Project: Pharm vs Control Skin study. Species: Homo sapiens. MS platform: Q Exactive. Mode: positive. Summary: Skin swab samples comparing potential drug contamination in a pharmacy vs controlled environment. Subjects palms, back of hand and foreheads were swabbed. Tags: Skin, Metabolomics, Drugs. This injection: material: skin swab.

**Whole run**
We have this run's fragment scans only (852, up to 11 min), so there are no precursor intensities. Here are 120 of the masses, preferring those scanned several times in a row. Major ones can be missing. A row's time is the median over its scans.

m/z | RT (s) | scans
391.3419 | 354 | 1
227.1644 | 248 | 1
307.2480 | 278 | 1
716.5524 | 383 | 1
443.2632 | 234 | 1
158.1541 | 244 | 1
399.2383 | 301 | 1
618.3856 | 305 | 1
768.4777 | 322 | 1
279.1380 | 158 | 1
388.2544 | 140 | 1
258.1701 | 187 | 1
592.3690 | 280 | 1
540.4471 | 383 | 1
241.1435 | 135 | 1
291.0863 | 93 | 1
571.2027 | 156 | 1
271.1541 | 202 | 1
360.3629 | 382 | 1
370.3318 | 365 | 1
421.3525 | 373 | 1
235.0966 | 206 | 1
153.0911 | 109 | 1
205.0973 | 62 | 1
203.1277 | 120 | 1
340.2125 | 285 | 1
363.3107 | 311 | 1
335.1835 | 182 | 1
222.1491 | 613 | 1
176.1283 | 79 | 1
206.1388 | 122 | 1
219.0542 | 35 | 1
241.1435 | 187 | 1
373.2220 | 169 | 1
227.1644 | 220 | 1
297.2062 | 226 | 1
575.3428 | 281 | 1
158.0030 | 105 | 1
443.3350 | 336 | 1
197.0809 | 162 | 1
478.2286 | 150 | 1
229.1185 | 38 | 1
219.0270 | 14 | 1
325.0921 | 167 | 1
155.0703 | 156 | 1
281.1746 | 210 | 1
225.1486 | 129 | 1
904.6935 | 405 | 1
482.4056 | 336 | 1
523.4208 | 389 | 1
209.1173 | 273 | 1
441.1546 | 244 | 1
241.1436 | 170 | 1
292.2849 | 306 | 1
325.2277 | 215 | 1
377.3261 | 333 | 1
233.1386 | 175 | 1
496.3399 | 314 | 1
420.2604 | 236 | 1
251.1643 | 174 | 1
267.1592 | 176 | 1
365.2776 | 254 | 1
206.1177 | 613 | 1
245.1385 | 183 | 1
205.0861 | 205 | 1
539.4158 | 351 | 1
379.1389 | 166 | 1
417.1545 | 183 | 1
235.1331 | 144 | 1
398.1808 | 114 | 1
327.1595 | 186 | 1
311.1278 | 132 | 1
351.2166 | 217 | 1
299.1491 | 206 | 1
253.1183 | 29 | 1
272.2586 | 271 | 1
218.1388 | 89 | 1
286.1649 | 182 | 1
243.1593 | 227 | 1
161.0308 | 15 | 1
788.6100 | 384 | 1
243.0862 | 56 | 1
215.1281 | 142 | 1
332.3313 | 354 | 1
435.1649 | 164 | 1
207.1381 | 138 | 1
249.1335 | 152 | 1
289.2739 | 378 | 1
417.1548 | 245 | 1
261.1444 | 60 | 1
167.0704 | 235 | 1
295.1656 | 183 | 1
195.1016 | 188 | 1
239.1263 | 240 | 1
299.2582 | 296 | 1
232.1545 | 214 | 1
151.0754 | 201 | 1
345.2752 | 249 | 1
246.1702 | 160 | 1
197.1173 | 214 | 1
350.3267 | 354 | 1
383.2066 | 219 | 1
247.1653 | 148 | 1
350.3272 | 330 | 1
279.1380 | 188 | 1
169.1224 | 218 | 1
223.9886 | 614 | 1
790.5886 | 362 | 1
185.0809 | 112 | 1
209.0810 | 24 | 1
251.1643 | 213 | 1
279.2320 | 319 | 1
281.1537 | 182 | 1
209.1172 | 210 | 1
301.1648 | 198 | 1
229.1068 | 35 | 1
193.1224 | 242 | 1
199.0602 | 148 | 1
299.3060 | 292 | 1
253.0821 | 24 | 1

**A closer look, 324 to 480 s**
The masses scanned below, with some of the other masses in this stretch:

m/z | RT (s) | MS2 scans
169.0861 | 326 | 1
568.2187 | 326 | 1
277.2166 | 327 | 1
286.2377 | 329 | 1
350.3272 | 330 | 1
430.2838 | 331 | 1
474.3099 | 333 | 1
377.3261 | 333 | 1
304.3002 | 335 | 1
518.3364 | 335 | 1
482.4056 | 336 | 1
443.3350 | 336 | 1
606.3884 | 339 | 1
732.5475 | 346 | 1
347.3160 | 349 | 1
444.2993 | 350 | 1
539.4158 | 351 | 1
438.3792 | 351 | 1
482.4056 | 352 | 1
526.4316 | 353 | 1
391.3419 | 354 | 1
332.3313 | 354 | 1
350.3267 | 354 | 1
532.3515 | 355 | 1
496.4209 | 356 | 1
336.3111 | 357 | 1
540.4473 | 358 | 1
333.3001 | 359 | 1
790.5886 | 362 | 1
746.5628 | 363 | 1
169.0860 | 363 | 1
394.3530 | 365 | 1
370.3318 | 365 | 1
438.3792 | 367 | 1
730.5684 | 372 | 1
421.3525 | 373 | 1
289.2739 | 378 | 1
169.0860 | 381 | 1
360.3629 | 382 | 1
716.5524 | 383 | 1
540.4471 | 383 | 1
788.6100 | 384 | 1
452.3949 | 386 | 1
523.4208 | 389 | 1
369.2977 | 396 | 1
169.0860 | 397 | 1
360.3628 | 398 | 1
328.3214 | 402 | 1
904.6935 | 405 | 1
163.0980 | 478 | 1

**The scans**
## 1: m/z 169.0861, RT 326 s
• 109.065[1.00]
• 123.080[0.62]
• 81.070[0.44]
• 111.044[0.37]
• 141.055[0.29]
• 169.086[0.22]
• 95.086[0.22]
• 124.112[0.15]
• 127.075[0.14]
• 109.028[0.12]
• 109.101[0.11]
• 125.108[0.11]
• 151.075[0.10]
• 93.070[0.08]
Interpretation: C9H13O3+; most likely C9H12O3 as [M+H]+. No structure assigned. Confidence 0.79.
Ranked candidates for C9H12O3 [M+H]+: 3-methyl-2-(3-oxobutyl)-2H-furan-5-one, CC(=O)CCC1OC(=O)C=C1C, p=24%; CC(=O)CCC1=C(C)COC1=O (in silico), p=8%; 3,5-dimethyl-5-(2-oxopropyl)furan-2-one, CC(=O)CC1(C)C=C(C)C(=O)O1, p=5%; 2-(3-oxobutyl)cyclopentane-1,3-dione, CC(=O)CCC1C(=O)CCC1=O, p=3%; other, p=60%
Peak assignments: 169.086 = precursor; 151.075 = C9H11O2+ (loss of H2O); 141.055 = C7H9O3+ (loss of C2H4); 127.075 = C7H11O2+ (loss of C2H2O); 123.080 = C8H11O+ (loss of CH2O2); 111.044 = C6H7O2+ (loss of C3H6O); 109.065 = C7H9O+ (loss of C2H4O2); 109.028 = C6H5O2+ (loss of C3H8O); 95.086 = C7H11+ (loss of C2H2O3); 93.070 = C7H9+ (loss of C2H4O3); 81.070 = C6H9+ (loss of C3H4O3)

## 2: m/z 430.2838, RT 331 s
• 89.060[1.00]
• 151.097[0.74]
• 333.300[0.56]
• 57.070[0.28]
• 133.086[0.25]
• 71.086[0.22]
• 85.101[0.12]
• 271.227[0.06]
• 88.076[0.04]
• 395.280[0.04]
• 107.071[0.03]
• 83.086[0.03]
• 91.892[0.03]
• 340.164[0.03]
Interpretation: [M+NH4]+ of C19H40O7S; probably 2-[2-(2-tridecoxyethoxy)ethoxy]ethyl hydrogen sulfate, CCCCCCCCCCCCCOCCOCCOCCOS(=O)(=O)O or a near isomer. Confidence 0.70. Likely class: Organic sulfuric acids and derivatives.
Peak assignments: 333.300 = C19H41O4+ (loss of H3NO3S); 271.227 = C16H31O3+; 151.097 = C6H15O4+; 133.086 = C6H13O3+; 89.060 = C4H9O2+; 85.101 = C6H13+; 71.086 = C5H11+; 57.070 = C4H9+

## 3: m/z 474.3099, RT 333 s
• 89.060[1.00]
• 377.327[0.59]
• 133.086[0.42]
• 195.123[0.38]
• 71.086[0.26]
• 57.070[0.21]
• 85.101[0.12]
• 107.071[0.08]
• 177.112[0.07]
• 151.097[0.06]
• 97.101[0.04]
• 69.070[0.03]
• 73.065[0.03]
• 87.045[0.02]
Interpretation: [M+NH4]+ of C21H44O8S; a weak lead is CCCCCCCCCCCCCOCCOCCOCCOCCOS(=O)(=O)O or something close to it. Confidence 0.62. Likely class: Organic sulfuric acids and derivatives.
Peak assignments: 377.327 = C21H45O5+ (loss of H3NO3S); 195.123 = C8H19O5+; 177.112 = C8H17O4+; 151.097 = C6H15O4+; 133.086 = C6H13O3+; 107.071 = C4H11O3+; 89.060 = C4H9O2+; 85.101 = C6H13+; 71.086 = C5H11+; 57.070 = C4H9+

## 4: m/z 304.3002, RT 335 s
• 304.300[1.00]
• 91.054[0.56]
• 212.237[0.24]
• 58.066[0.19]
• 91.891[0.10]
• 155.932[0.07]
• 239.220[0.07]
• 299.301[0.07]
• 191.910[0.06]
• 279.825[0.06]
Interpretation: [M]+ of C21H38N: Benzododecinium, CCCCCCCCCCCC[N+](C)(C)Cc1ccccc1, or an isomer much like it. Confidence 0.93. Likely class: Benzene and substituted derivatives.
Peak assignments: 304.300 = precursor; 212.237 = C14H30N+ (loss of C7H8); 91.054 = C7H7+; 58.066 = C3H8N+

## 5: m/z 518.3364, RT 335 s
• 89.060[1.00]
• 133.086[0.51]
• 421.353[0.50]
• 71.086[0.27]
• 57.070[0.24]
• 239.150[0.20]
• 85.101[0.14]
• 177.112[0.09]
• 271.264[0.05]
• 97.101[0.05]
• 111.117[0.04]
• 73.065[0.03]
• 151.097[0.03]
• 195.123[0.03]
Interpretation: [M+NH4]+ of C23H48O9S; a weak lead is CCCCCCCCCCCCCOCCOCCOCCOCCOCCOS(=O)(=O)O or something close to it. Confidence 0.69. Likely class: Organic sulfuric acids and derivatives.
Peak assignments: 421.353 = C23H49O6+ (loss of H3NO3S); 271.264 = C17H35O2+; 239.150 = C10H23O6+; 177.112 = C8H17O4+; 133.086 = C6H13O3+; 97.101 = C7H13+; 89.060 = C4H9O2+; 85.101 = C6H13+; 71.086 = C5H11+; 57.070 = C4H9+

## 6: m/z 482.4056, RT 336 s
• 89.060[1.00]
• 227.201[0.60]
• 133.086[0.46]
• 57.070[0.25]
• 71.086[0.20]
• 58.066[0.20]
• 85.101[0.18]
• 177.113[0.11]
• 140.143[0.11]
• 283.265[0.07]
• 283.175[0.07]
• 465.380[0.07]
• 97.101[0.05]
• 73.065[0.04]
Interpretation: Composition C25H56NO7+; not identified further. Confidence 0.94. Likely class: Organooxygen compounds. A better scan would help confirm this.
Peak assignments: 465.380 = C25H53O7+ (loss of NH3); 283.175 = C12H27O7+; 227.201 = C14H27O2+; 97.101 = C7H13+; 85.101 = C6H13+; 73.065 = C4H9O+; 71.086 = C5H11+; 57.070 = C4H9+

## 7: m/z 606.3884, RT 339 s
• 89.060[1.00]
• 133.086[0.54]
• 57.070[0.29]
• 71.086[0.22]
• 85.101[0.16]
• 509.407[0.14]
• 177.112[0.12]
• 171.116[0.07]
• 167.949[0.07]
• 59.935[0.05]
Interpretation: [M+NH4]+ of C27H56O11S; a weak lead is CCCCCCCCCCCCCOCCOCCOCCOCCOCCOCCOCCOS(=O)(=O)O or something close to it. Confidence 0.64. Likely class: Organic sulfuric acids and derivatives.
Peak assignments: 177.112 = C8H17O4+; 171.116 = C13H15+; 133.086 = C6H13O3+; 89.060 = C4H9O2+; 85.101 = C6H13+; 71.086 = C5H11+; 57.070 = C4H9+

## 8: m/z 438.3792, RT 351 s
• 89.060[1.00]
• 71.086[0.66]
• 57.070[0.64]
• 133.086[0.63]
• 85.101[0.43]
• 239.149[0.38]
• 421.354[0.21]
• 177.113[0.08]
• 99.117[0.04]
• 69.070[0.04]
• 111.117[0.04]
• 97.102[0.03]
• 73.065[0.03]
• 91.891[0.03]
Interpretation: C23H52NO6+; most likely C23H48O6 as [M+NH4]+. No structure assigned. Confidence 0.98. Likely class: Organooxygen compounds.
Peak assignments: 421.354 = C23H49O6+ (loss of NH3); 239.149 = C10H23O6+; 85.101 = C6H13+; 71.086 = C5H11+; 57.070 = C4H9+

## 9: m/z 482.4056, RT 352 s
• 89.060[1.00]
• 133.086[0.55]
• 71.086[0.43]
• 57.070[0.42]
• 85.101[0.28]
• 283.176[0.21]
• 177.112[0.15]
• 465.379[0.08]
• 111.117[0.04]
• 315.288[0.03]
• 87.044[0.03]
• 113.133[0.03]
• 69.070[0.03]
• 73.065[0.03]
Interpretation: C25H56NO7+; most likely C25H52O7 as [M+NH4]+. No structure assigned. Confidence 0.99. Likely class: Organooxygen compounds.
Peak assignments: 465.379 = C25H53O7+ (loss of NH3); 283.176 = C12H27O7+; 111.117 = C8H15+; 85.101 = C6H13+; 71.086 = C5H11+; 57.070 = C4H9+

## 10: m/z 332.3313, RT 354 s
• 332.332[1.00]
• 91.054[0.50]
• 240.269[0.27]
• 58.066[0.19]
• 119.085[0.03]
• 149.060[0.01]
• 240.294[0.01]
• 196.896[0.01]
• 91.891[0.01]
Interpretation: Composition C23H42N+; not identified further. Confidence 1.00. Likely class: Benzene and substituted derivatives.
Peak assignments: 332.332 = precursor; 240.269 = C16H34N+ (loss of C7H8); 119.085 = C9H11+; 91.054 = C7H7+; 58.066 = C3H8N+

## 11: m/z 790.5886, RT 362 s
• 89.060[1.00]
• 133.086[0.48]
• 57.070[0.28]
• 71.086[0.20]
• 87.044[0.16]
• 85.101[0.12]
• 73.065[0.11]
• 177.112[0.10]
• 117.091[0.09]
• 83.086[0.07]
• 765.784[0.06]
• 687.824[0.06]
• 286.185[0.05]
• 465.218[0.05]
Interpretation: C39H84NO14+; most likely C39H80O14 as [M+NH4]+. No structure assigned. Confidence 0.87. Likely class: Organooxygen compounds.
Ranked candidates for C39H80O14 [M+NH4]+: CCCCCCCCCCCCCOCCOCCOCCOCCOCCOCCOCCOCCOCCOCCOCCOCCOCCO, p=26%; CC(C)CCCCCCCCCCOCCOCCOCCOCCOCCOCCOCCOCCOCCOCCOCCOCCOCCO, p=5%; other, p=69%
Peak assignments: 465.218 = C17H37O14+; 177.112 = C8H17O4+; 133.086 = C6H13O3+; 117.091 = C6H13O2+; 89.060 = C4H9O2+; 87.044 = C4H7O2+; 85.101 = C6H13+; 83.086 = C6H11+; 73.065 = C4H9O+; 71.086 = C5H11+; 57.070 = C4H9+

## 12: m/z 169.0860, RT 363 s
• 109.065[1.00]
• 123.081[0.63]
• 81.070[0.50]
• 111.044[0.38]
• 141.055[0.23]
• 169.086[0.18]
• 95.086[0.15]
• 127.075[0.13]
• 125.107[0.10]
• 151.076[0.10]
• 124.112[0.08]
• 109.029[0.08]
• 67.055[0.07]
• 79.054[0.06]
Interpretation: C9H13O3+; most likely C9H12O3 as [M+H]+. No structure assigned. Confidence 0.80.
Ranked candidates for C9H12O3 [M+H]+: 3-methyl-2-(3-oxobutyl)-2H-furan-5-one, CC(=O)CCC1OC(=O)C=C1C, p=24%; CC(=O)CCC1=C(C)COC1=O (in silico), p=8%; 3,5-dimethyl-5-(2-oxopropyl)furan-2-one, CC(=O)CC1(C)C=C(C)C(=O)O1, p=5%; 2-(3-oxobutyl)cyclopentane-1,3-dione, CC(=O)CCC1C(=O)CCC1=O, p=3%; other, p=60%
Peak assignments: 169.086 = precursor; 151.076 = C9H11O2+ (loss of H2O); 141.055 = C7H9O3+ (loss of C2H4); 127.075 = C7H11O2+ (loss of C2H2O); 123.081 = C8H11O+ (loss of CH2O2); 111.044 = C6H7O2+ (loss of C3H6O); 109.065 = C7H9O+ (loss of C2H4O2); 109.029 = C6H5O2+ (loss of C3H8O); 95.086 = C7H11+ (loss of C2H2O3); 81.070 = C6H9+ (loss of C3H4O3); 79.054 = C6H7+ (loss of C3H6O3); 67.055 = C5H7+

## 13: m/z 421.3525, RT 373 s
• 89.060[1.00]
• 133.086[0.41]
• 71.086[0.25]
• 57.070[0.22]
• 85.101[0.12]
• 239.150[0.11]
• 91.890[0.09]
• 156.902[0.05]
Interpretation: C23H49O6+; most likely C23H48O6 as [M+H]+. No structure assigned. Confidence 0.97. Likely class: Organooxygen compounds.
Ranked candidates for C23H48O6 [M+H]+: 2-[2-[2-[2-(2-tridecoxyethoxy)ethoxy]ethoxy]ethoxy]ethanol, CCCCCCCCCCCCCOCCOCCOCCOCCOCCO, p=48%; other, p=52%
Peak assignments: 239.150 = C10H23O6+; 85.101 = C6H13+; 71.086 = C5H11+; 57.070 = C4H9+

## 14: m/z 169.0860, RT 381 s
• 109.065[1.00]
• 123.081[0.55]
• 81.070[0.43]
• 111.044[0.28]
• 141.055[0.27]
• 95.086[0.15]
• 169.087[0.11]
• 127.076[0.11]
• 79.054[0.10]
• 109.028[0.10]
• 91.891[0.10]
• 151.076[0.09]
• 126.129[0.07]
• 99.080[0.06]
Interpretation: C9H13O3+; most likely C9H12O3 as [M+H]+. No structure assigned. Confidence 0.79.
Ranked candidates for C9H12O3 [M+H]+: 3-methyl-2-(3-oxobutyl)-2H-furan-5-one, CC(=O)CCC1OC(=O)C=C1C, p=24%; CC(=O)CCC1=C(C)COC1=O (in silico), p=8%; 3,5-dimethyl-5-(2-oxopropyl)furan-2-one, CC(=O)CC1(C)C=C(C)C(=O)O1, p=5%; 2-(3-oxobutyl)cyclopentane-1,3-dione, CC(=O)CCC1C(=O)CCC1=O, p=3%; other, p=60%
Peak assignments: 169.087 = precursor; 151.076 = C9H11O2+ (loss of H2O); 141.055 = C7H9O3+ (loss of C2H4); 127.076 = C7H11O2+ (loss of C2H2O); 123.081 = C8H11O+ (loss of CH2O2); 111.044 = C6H7O2+ (loss of C3H6O); 109.065 = C7H9O+ (loss of C2H4O2); 109.028 = C6H5O2+ (loss of C3H8O); 99.080 = C6H11O+ (loss of C3H2O2); 95.086 = C7H11+ (loss of C2H2O3); 81.070 = C6H9+ (loss of C3H4O3); 79.054 = C6H7+ (loss of C3H6O3)

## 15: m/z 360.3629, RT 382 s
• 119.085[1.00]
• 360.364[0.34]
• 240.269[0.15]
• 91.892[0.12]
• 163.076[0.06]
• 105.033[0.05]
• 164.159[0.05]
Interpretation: C25H46N+; most likely C25H46N as [M]+. No structure assigned. Confidence 0.95. Likely class: Benzene and substituted derivatives.
Ranked candidates for C25H46N [M]+: (4-ethylphenyl)methyl-dimethyl-tetradecylazanium, CCCCCCCCCCCCCC[N+](C)(C)Cc1ccc(CC)cc1, p=47%; other, p=53%
Peak assignments: 360.364 = precursor; 240.269 = C16H34N+; 119.085 = C9H11+

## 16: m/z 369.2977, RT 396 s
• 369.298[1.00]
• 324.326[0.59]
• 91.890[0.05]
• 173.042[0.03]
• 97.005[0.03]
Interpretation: Composition C20H42NaO4+; not identified further. Another ion of the same compound would help confirm this.

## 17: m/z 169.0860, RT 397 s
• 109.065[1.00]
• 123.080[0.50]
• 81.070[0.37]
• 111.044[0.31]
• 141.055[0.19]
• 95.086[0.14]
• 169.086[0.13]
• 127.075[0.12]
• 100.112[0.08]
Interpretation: C9H13O3+; most likely C9H12O3 as [M+H]+. No structure assigned. Confidence 0.79.
Ranked candidates for C9H12O3 [M+H]+: 3-methyl-2-(3-oxobutyl)-2H-furan-5-one, CC(=O)CCC1OC(=O)C=C1C, p=24%; CC(=O)CCC1=C(C)COC1=O (in silico), p=8%; 3,5-dimethyl-5-(2-oxopropyl)furan-2-one, CC(=O)CC1(C)C=C(C)C(=O)O1, p=5%; 2-(3-oxobutyl)cyclopentane-1,3-dione, CC(=O)CCC1C(=O)CCC1=O, p=3%; other, p=60%
Peak assignments: 169.086 = precursor; 141.055 = C7H9O3+ (loss of C2H4); 127.075 = C7H11O2+ (loss of C2H2O); 123.080 = C8H11O+ (loss of CH2O2); 111.044 = C6H7O2+ (loss of C3H6O); 109.065 = C7H9O+ (loss of C2H4O2); 95.086 = C7H11+ (loss of C2H2O3); 81.070 = C6H9+ (loss of C3H4O3)

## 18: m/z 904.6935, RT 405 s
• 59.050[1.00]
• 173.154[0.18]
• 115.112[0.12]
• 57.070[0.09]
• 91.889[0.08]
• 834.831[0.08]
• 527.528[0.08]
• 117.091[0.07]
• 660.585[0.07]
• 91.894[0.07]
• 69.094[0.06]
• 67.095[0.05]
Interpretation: Best ion formula, uncertain: C46H98NO15+. Confidence 0.59.
Peak assignments: 173.154 = C10H21O2+; 117.091 = C6H13O2+; 115.112 = C7H15O+; 59.050 = C3H7O+; 57.070 = C4H9+

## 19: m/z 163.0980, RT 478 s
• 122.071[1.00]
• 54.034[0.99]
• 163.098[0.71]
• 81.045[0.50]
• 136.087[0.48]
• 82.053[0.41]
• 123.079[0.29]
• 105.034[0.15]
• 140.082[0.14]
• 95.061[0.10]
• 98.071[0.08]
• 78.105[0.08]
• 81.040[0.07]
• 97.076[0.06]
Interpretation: Composition C8H11N4+; not identified further. Confidence 1.00.
Peak assignments: 163.098 = precursor; 136.087 = C7H10N3+ (loss of HCN); 123.079 = C6H9N3+•; 122.071 = C6H8N3+ (loss of C2H3N); 98.071 = C4H8N3+ (loss of C4H3N); 97.076 = C5H9N2+ (loss of C3H2N2); 95.061 = C5H7N2+ (loss of C3H4N2); 81.045 = C4H5N2+ (loss of C4H6N2); 54.034 = C3H4N+

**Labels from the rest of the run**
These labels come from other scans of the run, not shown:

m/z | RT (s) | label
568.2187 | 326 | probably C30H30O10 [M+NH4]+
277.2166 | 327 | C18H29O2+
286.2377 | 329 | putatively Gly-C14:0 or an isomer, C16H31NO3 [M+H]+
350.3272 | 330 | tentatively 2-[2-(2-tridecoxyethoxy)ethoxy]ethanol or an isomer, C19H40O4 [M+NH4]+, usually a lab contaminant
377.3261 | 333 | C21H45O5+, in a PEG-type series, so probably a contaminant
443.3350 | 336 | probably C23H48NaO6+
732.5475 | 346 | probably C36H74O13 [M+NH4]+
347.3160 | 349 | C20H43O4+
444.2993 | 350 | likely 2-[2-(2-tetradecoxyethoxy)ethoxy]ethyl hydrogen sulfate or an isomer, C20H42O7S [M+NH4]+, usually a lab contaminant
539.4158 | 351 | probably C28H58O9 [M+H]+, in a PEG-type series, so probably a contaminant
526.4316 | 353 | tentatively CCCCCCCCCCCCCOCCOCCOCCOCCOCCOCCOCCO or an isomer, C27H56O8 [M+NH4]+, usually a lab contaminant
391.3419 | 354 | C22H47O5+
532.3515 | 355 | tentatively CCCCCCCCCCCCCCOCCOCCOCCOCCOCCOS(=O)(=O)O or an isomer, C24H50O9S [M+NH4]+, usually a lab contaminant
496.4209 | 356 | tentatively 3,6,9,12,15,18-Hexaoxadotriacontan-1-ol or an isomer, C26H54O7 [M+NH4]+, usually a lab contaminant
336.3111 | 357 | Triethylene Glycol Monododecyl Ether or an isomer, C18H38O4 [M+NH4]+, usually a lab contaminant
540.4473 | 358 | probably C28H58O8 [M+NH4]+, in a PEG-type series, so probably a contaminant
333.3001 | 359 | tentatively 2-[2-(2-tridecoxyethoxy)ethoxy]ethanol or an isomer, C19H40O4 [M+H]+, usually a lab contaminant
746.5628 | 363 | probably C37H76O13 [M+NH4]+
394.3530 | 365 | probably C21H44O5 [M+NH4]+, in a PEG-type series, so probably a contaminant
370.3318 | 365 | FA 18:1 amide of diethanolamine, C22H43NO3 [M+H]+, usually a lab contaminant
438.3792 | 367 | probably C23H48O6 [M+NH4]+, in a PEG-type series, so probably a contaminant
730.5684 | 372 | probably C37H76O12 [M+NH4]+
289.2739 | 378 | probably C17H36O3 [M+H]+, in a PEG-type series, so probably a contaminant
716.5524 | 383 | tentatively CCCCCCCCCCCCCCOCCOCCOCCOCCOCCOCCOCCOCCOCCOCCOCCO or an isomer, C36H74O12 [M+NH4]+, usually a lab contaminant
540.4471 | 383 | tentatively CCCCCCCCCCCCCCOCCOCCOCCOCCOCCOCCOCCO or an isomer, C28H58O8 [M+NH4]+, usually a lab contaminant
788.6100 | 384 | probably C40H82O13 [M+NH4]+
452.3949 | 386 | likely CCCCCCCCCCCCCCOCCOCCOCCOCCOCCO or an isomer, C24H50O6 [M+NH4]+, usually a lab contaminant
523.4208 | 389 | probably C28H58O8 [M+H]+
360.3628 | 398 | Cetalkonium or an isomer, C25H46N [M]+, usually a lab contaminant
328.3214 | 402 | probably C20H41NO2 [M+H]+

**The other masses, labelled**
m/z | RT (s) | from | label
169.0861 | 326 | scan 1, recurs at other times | probably C9H12O3 [M+H]+ (perhaps background, or a peak's tail)
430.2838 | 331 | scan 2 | likely 2-[2-(2-tridecoxyethoxy)ethoxy]ethyl hydrogen sulfate or an isomer, C19H40O7S [M+NH4]+, usually a lab contaminant
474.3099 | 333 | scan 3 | tentatively CCCCCCCCCCCCCOCCOCCOCCOCCOS(=O)(=O)O or an isomer, C21H44O8S [M+NH4]+, usually a lab contaminant
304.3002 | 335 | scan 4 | Benzododecinium or an isomer, C21H38N [M]+, usually a lab contaminant
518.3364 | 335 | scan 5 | tentatively CCCCCCCCCCCCCOCCOCCOCCOCCOCCOS(=O)(=O)O or an isomer, C23H48O9S [M+NH4]+, usually a lab contaminant
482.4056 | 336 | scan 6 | probably C25H56NO7+, in a PEG-type series, so probably a contaminant
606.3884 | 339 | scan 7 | tentatively CCCCCCCCCCCCCOCCOCCOCCOCCOCCOCCOCCOS(=O)(=O)O or an isomer, C27H56O11S [M+NH4]+, usually a lab contaminant
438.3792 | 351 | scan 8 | probably C23H48O6 [M+NH4]+, in a PEG-type series, so probably a contaminant
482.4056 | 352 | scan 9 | probably C25H52O7 [M+NH4]+, in a PEG-type series, so probably a contaminant
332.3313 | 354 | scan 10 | C23H42N+
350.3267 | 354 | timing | probably [M+NH4]+ of the molecule that gives 333.3001 (tentatively 2-[2-(2-tridecoxyethoxy)ethoxy]ethanol or an isomer), usually a lab contaminant
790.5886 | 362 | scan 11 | probably C39H80O14 [M+NH4]+
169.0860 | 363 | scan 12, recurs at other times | probably C9H12O3 [M+H]+ (perhaps background, or a peak's tail)
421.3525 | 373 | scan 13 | probably C23H48O6 [M+H]+, in a PEG-type series, so probably a contaminant
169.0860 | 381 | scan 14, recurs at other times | probably C9H12O3 [M+H]+ (perhaps background, or a peak's tail)
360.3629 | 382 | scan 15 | probably C25H46N [M]+
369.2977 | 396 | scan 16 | probably C20H42NaO4+
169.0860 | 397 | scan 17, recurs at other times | probably C9H12O3 [M+H]+ (perhaps background, or a peak's tail)
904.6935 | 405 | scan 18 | tentatively C46H98NO15+
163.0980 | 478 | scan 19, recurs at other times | C8H11N4+ (perhaps background, or a peak's tail)

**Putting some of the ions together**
- At 359 s, 2 masses probably come from one molecule, tentatively 2-[2-(2-tridecoxyethoxy)ethoxy]ethanol or an isomer (C19H40O4), usually a lab contaminant: 333.3001 [M+H]+ and 350.3267 [M+NH4]+.